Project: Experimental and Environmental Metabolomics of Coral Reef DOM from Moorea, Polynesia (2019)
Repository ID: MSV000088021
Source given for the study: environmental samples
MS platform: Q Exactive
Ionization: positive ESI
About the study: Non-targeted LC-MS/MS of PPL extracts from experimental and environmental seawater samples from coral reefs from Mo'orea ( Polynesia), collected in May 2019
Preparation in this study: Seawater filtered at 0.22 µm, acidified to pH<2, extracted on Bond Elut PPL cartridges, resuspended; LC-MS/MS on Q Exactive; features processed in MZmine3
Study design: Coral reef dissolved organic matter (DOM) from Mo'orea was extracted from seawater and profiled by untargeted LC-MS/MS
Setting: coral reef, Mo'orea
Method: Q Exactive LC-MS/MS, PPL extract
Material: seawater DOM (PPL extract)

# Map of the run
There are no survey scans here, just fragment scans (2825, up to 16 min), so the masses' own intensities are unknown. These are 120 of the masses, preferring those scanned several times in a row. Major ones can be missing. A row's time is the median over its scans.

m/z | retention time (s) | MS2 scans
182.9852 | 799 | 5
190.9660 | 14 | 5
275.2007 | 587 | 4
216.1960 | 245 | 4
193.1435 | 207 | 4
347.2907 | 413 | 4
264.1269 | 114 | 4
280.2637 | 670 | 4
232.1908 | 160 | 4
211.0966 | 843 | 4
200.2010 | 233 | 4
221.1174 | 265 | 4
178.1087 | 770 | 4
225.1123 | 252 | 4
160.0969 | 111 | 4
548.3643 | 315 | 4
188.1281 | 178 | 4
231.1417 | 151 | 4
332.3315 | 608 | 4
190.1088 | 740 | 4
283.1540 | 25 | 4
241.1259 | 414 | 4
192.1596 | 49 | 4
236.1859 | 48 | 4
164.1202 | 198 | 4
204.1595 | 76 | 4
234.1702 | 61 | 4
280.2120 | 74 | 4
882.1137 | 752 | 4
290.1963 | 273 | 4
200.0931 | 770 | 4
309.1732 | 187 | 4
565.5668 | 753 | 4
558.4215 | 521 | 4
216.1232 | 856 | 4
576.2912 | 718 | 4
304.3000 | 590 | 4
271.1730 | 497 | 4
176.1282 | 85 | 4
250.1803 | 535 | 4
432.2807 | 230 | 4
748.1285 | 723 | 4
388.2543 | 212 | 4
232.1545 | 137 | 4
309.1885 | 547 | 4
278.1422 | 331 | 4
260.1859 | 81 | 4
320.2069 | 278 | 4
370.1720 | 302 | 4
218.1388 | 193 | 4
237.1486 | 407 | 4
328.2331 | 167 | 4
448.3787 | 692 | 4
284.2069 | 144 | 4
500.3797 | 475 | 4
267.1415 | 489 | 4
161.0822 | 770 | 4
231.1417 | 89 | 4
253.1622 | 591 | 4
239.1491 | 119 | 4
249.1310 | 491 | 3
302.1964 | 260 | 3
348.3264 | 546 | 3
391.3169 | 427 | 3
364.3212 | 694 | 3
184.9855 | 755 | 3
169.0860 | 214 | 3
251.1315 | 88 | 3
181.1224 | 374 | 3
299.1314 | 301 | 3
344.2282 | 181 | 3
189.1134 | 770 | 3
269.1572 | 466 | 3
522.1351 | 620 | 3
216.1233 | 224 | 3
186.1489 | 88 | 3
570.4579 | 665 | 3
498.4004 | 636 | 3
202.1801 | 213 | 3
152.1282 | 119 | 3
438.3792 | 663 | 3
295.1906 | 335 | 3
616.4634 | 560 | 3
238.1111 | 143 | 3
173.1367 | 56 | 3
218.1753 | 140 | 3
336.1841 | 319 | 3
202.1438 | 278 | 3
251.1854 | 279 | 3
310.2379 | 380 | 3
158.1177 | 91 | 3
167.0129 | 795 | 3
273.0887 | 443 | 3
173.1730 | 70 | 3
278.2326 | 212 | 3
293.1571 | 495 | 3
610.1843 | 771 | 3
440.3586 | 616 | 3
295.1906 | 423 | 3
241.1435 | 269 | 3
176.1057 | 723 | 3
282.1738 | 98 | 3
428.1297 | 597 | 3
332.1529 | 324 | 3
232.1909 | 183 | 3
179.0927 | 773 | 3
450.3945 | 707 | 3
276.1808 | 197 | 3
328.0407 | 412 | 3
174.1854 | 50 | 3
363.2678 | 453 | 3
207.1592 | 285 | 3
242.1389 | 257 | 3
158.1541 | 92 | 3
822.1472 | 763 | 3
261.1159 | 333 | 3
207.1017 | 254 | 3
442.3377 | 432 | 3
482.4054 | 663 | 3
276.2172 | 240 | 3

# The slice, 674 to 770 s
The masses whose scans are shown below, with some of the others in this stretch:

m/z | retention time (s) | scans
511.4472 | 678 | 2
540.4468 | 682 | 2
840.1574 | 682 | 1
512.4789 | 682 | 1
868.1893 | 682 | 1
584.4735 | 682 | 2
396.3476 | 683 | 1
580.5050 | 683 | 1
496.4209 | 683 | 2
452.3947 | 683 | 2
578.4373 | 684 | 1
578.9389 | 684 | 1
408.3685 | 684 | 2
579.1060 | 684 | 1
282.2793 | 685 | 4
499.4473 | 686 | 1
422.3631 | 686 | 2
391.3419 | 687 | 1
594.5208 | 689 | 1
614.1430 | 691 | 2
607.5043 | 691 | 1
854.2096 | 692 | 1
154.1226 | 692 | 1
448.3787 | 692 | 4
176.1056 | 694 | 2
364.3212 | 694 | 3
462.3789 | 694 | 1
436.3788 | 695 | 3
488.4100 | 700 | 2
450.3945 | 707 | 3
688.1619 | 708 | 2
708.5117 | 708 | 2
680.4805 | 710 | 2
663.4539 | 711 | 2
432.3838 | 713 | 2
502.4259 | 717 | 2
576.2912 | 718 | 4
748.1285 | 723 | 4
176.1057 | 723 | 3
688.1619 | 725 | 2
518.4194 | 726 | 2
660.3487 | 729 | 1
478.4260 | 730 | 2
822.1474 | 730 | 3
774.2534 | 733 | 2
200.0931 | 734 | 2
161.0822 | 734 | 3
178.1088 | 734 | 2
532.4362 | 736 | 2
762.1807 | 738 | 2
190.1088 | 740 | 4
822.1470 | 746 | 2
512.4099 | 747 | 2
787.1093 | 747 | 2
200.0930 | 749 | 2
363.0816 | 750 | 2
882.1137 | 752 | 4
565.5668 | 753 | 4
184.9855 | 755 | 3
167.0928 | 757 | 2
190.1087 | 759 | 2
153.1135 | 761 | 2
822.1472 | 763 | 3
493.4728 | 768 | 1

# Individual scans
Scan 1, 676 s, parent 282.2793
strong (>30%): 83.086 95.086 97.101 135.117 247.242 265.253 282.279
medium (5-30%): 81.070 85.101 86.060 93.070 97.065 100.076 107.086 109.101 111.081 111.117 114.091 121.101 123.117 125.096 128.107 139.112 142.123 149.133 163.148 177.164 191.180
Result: A weak lead: FA 18:1 amide, C18H35NO, [M+H]+. Estimated probability 0.64.
Annotated peaks: 81.070 C6H9+; 83.086 C6H11+; 85.101 C6H13+; 86.060 C4H8NO+; 93.070 C7H9+; 95.086 C7H11+; 97.065 C6H9O+; 97.101 C7H13+; 100.076 C5H10NO+; 107.086 C8H11+; 109.101 C8H13+; 111.081 C7H11O+; 111.117 C8H15+; 114.091 C6H12NO+; 123.117 C9H15+; 125.096 C8H13O+; 128.107 C7H14NO+; 135.117 C10H15+; 139.112 C9H15O+; 142.123 C8H16NO+; 149.133 C11H17+; 247.242 C18H31+ loss of H2O + NH3; 265.253 C18H33O+ loss of NH3; 282.279 C18H36NO+ precursor

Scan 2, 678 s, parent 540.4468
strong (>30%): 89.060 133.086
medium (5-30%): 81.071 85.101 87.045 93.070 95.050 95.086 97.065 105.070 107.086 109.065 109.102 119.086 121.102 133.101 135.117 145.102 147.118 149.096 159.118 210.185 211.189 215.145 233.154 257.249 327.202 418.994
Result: [M+NH4]+ of C28H58O8; a weak lead is CCCCCCCCCCCCCCOCCOCCOCCOCCOCCOCCOCCO or something close to it. This scan alone may not settle the call. Estimated probability 0.51.
Possible structures for C28H58O8 [M+NH4]+ (probability): CCCCCCCCCCCCCCOCCOCCOCCOCCOCCOCCOCCO, p=15%; CCCCCCCCCCCCOCC(C)OCC(C)OCCOCCOCCOCCOCCO, p=5%; other, p=80%
Annotated peaks: 81.071 C6H9+; 85.101 C6H13+; 87.045 C4H7O2+; 93.070 C7H9+; 95.050 C6H7O+; 95.086 C7H11+; 97.065 C6H9O+; 105.070 C8H9+; 107.086 C8H11+; 109.065 C7H9O+; 109.102 C8H13+; 119.086 C9H11+; 133.101 C10H13+; 135.117 C10H15+; 145.102 C11H13+; 147.118 C11H15+; 149.096 C10H13O+; 159.118 C12H15+; 210.185 C13H24NO+; 233.154 C15H21O2+; 257.249 C16H33O2+; 327.202 C14H31O8+

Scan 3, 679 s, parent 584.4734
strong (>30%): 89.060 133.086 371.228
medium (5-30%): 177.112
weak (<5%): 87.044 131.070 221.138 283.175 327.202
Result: [M+NH4]+ of C30H62O9; a weak lead is CCCCCCCCCCCCCCOCCOCCOCCOCCOCCOCCOCCOCCO or something close to it. Estimated probability 0.60. Class: Organooxygen compounds.
Annotated peaks: 87.044 C4H7O2+; 89.060 C4H9O2+; 133.086 C6H13O3+; 177.112 C8H17O4+; 371.228 C16H35O9+

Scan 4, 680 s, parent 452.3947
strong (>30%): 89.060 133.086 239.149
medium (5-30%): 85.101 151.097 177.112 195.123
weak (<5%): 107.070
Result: [M+NH4]+ of C24H50O6; probably CCCCCCCCCCCCCCOCCOCCOCCOCCOCCO or a near isomer. Estimated probability 0.75.
Annotated peaks: 85.101 C6H13+; 151.097 C6H15O4+; 195.123 C8H19O5+; 239.149 C10H23O6+

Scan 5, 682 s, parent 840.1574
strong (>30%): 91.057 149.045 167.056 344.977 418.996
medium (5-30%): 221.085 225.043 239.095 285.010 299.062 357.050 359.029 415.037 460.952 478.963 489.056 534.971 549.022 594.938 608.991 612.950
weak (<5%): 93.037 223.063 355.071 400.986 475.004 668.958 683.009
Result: Likely siloxane background ion. Estimated probability 0.95.

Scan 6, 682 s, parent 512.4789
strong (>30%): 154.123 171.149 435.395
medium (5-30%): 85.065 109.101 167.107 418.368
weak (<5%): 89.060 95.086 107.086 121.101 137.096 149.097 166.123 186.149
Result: Ranked ion formulas (unconfirmed): C30H62N3O3+, score 0.54. If right, neutral C30H61N3O3, [M+H]+. Assuming C30H62N3O3+: fragment formulas: 435.395 C27H51N2O2+, 171.149 C9H19N2O+, 167.107 C10H15O2+, 154.123 C9H16NO+, 109.101 C8H13+, 85.065 C5H9O+. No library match.

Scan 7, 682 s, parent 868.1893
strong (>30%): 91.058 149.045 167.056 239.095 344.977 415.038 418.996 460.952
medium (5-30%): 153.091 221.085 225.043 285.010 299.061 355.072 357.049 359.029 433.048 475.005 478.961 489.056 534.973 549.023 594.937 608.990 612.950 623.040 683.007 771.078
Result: Likely siloxane background ion. Estimated probability 0.95.

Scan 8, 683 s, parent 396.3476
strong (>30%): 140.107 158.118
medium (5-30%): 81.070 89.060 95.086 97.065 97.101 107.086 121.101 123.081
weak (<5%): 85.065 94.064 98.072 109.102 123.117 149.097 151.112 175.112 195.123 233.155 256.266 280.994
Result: Likely formula C24H45NO3 ([M+H]+, ion C24H46NO3+). Estimated probability 0.85.
Possible structures for C24H45NO3 [M+H]+ (probability): 4-[(hexadecanoylamino)methyl]cyclohexane-1-carboxylic acid, CCCCCCCCCCCCCCCC(=O)NCC1CCC(C(=O)O)CC1, p=21%; other, p=79%
Annotated peaks: 81.070 C6H9+; 95.086 C7H11+; 97.065 C6H9O+; 97.101 C7H13+; 107.086 C8H11+; 109.102 C8H13+; 140.107 C8H14NO+; 149.097 C10H13O+; 151.112 C10H15O+; 158.118 C8H16NO2+; 175.112 C12H15O+

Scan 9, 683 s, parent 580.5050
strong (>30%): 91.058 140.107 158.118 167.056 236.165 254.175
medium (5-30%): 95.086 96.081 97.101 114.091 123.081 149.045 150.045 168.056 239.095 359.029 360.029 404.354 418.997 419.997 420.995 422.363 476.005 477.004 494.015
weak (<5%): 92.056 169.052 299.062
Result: Fragments with one fitting formula: 168.056 C10H6N3+, 158.118 C8H16NO2+, 140.107 C8H14NO+, 114.091 C6H12NO+, 97.101 C7H13+, 96.081 C6H10N+, 95.086 C7H11+. No confident formula. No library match.

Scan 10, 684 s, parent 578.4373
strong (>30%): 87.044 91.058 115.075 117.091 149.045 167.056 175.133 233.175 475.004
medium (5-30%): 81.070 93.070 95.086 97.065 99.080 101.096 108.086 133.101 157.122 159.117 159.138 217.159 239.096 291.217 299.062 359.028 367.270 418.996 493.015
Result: Fragments with one fitting formula: 159.138 C9H19O2+, 159.117 C12H15+, 157.122 C9H17O2+, 149.045 C5H9O5+, 133.101 C10H13+, 117.091 C6H13O2+, 115.075 C6H11O2+, 101.096 C6H13O+, 99.080 C6H11O+, 97.065 C6H9O+, 95.086 C7H11+, 93.070 C7H9+, 87.044 C4H7O2+, 81.070 C6H9+. No confident formula. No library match.

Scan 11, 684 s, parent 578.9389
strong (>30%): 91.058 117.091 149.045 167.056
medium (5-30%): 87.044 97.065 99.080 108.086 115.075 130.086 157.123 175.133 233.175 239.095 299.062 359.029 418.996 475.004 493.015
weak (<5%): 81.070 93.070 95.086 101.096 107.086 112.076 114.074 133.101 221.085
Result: Fragments with one fitting formula: 157.123 C9H17O2+, 130.086 C6H12NO2+, 117.091 C6H13O2+, 115.075 C6H11O2+, 99.080 C6H11O+, 97.065 C6H9O+, 87.044 C4H7O2+. No confident formula. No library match.

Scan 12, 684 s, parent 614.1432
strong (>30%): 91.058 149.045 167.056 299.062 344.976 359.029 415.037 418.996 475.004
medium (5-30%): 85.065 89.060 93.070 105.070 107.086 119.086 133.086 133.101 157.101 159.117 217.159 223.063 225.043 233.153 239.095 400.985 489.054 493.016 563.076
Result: Likely siloxane background ion. This scan alone may not settle the call. Estimated probability 0.93.

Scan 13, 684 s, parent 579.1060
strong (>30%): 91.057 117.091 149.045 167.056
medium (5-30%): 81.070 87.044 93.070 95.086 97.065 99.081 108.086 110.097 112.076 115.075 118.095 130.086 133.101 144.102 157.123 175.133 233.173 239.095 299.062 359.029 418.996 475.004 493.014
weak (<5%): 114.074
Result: Likely siloxane background ion. This scan alone may not settle the call. Estimated probability 0.93.

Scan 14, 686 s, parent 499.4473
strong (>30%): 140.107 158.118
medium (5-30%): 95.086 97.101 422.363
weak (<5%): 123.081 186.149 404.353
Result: Best ion formula, uncertain: C29H59N2O4+. Estimated probability 0.85.
Annotated peaks: 95.086 C7H11+; 97.101 C7H13+; 140.107 C8H14NO+; 158.118 C8H16NO2+; 404.353 C26H46NO2+; 422.363 C26H48NO3+

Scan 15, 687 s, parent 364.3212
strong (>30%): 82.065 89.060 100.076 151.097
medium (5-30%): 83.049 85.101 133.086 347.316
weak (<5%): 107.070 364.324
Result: Ion formula C23H42NO2+; adduct and structure open. This scan alone may not settle the call. Estimated probability 0.97.
Annotated peaks: 82.065 C5H8N+; 83.049 C5H7O+; 85.101 C6H13+; 100.076 C5H10NO+; 364.324 C23H42NO2+ precursor

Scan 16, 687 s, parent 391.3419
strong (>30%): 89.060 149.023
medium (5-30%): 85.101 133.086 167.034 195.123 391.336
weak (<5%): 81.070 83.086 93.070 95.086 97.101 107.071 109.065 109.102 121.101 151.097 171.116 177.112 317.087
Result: Ion formula C22H47O5+; adduct and structure open.

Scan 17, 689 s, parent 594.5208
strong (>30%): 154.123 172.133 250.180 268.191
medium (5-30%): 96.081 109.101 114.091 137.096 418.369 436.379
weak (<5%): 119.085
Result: Fragments with one fitting formula: 172.133 C9H18NO2+, 154.123 C9H16NO+, 137.096 C9H13O+, 114.091 C6H12NO+, 109.101 C8H13+, 96.081 C6H10N+. Ranked ion formulas (unconfirmed): C35H68N3O4+, score 0.46. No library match.

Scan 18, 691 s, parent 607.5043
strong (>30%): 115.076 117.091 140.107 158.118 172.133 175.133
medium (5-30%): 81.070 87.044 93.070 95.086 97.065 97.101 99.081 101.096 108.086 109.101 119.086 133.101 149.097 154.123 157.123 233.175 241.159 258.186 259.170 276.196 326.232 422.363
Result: Best ion formula, uncertain: C36H67N2O5+. This scan alone may not settle the call. Estimated probability 0.83.
Annotated peaks: 81.070 C6H9+; 87.044 C4H7O2+; 93.070 C7H9+; 95.086 C7H11+; 97.065 C6H9O+; 97.101 C7H13+; 99.081 C6H11O+; 101.096 C6H13O+; 109.101 C8H13+; 115.076 C6H11O2+; 117.091 C6H13O2+; 119.086 C9H11+; 133.101 C10H13+; 140.107 C8H14NO+; 149.097 C10H13O+; 154.123 C9H16NO+; 157.123 C9H17O2+; 158.118 C8H16NO2+; 172.133 C9H18NO2+; 175.133 C9H19O3+; 233.175 C12H25O4+; 241.159 C17H21O+; 258.186 C17H24NO+; 259.170 C17H23O2+; 276.196 C17H26NO2+; 326.232 C18H32NO4+; 422.363 C26H48NO3+

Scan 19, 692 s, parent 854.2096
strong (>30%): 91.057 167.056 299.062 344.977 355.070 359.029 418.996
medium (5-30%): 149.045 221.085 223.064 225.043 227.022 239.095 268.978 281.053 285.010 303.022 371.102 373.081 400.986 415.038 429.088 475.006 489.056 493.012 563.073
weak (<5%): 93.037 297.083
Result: Likely siloxane background ion. Estimated probability 0.95.

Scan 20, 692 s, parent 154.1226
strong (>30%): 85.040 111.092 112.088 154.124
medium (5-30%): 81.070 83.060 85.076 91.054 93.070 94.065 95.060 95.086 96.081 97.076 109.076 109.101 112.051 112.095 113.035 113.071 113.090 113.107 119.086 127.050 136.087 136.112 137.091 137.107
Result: Losses from the precursor: H2O to 136.112, H2O + NH3 to 119.086, CH3NO to 109.101. Fragments with one fitting formula: 136.112 C9H14N+, 113.107 C6H13N2+, 111.092 C6H11N2+, 109.101 C8H13+, 109.076 C6H9N2+, 97.076 C5H9N2+, 96.081 C6H10N+, 95.086 C7H11+, 95.060 C5H7N2+, 94.065 C6H8N+, 93.070 C7H9+, 85.076 C4H9N2+, 83.060 C4H7N2+, 81.070 C6H9+. No confident formula. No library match.

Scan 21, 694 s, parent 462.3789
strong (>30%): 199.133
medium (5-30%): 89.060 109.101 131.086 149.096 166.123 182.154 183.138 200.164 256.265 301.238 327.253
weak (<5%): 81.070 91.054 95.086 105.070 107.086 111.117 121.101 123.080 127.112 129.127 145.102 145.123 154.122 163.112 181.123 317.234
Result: Best ion formula, uncertain: C25H52NO6+. Estimated probability 0.59.
Annotated peaks: 109.101 C8H13+; 111.117 C8H15+; 131.086 C10H11+; 145.123 C8H17O2+; 149.096 C10H13O+; 163.112 C11H15O+; 166.123 C10H16NO+; 181.123 C11H17O2+; 182.154 C11H20NO+; 183.138 C11H19O2+; 199.133 C11H19O3+; 200.164 C11H22NO2+; 301.238 C17H33O4+

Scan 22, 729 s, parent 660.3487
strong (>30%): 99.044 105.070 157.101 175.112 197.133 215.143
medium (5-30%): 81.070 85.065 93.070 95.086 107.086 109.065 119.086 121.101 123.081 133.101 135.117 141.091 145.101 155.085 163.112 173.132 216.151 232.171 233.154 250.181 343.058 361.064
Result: Fragments with one fitting formula: 157.101 C12H13+, 155.085 C12H11+, 145.101 C11H13+, 141.091 C8H13O2+, 135.117 C10H15+, 133.101 C10H13+, 119.086 C9H11+, 109.065 C7H9O+, 107.086 C8H11+, 105.070 C8H9+, 99.044 C5H7O2+, 95.086 C7H11+, 93.070 C7H9+, 85.065 C5H9O+, 81.070 C6H9+. No confident formula. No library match.

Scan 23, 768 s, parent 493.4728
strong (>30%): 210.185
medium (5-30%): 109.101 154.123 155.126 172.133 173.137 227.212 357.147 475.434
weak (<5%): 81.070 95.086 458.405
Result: Best ion formula, uncertain: C31H61N2O2+. This scan alone may not settle the call. Estimated probability 0.76.
Annotated peaks: 95.086 C7H11+; 109.101 C8H13+; 154.123 C9H16NO+; 172.133 C9H18NO2+; 210.185 C13H24NO+; 227.212 C13H27N2O+

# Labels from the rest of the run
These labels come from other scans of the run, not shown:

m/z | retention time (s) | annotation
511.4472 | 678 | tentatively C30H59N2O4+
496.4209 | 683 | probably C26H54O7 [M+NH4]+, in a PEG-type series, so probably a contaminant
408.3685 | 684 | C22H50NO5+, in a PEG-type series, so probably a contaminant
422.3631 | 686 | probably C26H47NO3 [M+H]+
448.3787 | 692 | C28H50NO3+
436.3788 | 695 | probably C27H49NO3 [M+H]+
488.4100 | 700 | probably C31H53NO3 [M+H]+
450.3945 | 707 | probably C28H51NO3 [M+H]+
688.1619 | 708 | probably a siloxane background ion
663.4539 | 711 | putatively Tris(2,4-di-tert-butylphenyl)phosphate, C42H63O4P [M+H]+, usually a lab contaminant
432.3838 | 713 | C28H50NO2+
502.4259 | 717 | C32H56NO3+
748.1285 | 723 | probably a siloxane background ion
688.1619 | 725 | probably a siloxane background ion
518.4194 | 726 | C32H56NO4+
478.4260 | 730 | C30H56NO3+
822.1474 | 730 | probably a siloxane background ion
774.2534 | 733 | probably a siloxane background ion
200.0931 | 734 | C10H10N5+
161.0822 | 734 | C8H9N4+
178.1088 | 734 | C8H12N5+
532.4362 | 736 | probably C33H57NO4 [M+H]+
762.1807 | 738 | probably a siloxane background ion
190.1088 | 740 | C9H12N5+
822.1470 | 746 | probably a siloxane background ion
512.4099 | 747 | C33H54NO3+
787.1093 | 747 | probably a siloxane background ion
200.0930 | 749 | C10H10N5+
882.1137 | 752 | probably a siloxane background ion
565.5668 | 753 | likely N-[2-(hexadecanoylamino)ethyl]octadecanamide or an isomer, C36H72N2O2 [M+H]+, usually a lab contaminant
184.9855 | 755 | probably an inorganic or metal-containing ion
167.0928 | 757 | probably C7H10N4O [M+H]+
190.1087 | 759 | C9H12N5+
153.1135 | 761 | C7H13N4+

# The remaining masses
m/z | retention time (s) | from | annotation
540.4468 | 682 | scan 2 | tentatively CCCCCCCCCCCCCCOCCOCCOCCOCCOCCOCCOCCO or an isomer, C28H58O8 [M+NH4]+, usually a lab contaminant
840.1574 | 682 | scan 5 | probably a siloxane background ion
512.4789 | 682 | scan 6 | unknown
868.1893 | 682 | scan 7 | probably a siloxane background ion
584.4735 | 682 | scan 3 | tentatively CCCCCCCCCCCCCCOCCOCCOCCOCCOCCOCCOCCOCCO or an isomer, C30H62O9 [M+NH4]+, usually a lab contaminant
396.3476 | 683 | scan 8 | probably C24H45NO3 [M+H]+
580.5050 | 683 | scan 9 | unknown
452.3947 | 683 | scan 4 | likely CCCCCCCCCCCCCCOCCOCCOCCOCCOCCO or an isomer, C24H50O6 [M+NH4]+, usually a lab contaminant
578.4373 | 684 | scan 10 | unknown
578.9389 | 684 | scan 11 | unknown
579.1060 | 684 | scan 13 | probably a siloxane background ion
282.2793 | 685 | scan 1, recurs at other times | tentatively FA 18:1 amide, C18H35NO [M+H]+, usually a lab contaminant (perhaps background, or a peak's tail)
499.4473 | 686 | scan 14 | tentatively C29H59N2O4+
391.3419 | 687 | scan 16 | probably C22H47O5+
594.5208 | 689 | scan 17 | unknown
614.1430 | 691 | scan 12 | probably a siloxane background ion
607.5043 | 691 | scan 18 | tentatively C36H67N2O5+
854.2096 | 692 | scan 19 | probably a siloxane background ion
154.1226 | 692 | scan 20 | unknown
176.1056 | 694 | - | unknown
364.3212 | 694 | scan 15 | probably C23H42NO2+
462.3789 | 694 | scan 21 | tentatively C25H52NO6+
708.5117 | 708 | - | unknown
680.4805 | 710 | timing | probably [M+NH4]+ of the molecule that gives 663.4539 (putatively Tris(2,4-di-tert-butylphenyl)phosphate), usually a lab contaminant
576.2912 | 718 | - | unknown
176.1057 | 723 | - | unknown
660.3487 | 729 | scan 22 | unknown
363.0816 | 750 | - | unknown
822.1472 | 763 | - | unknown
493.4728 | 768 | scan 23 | tentatively C31H61N2O2+

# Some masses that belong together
- At 711 s, 2 masses probably come from one molecule, putatively Tris(2,4-di-tert-butylphenyl)phosphate (C42H63O4P), usually a lab contaminant: 663.4539 [M+H]+ and 680.4805 [M+NH4]+.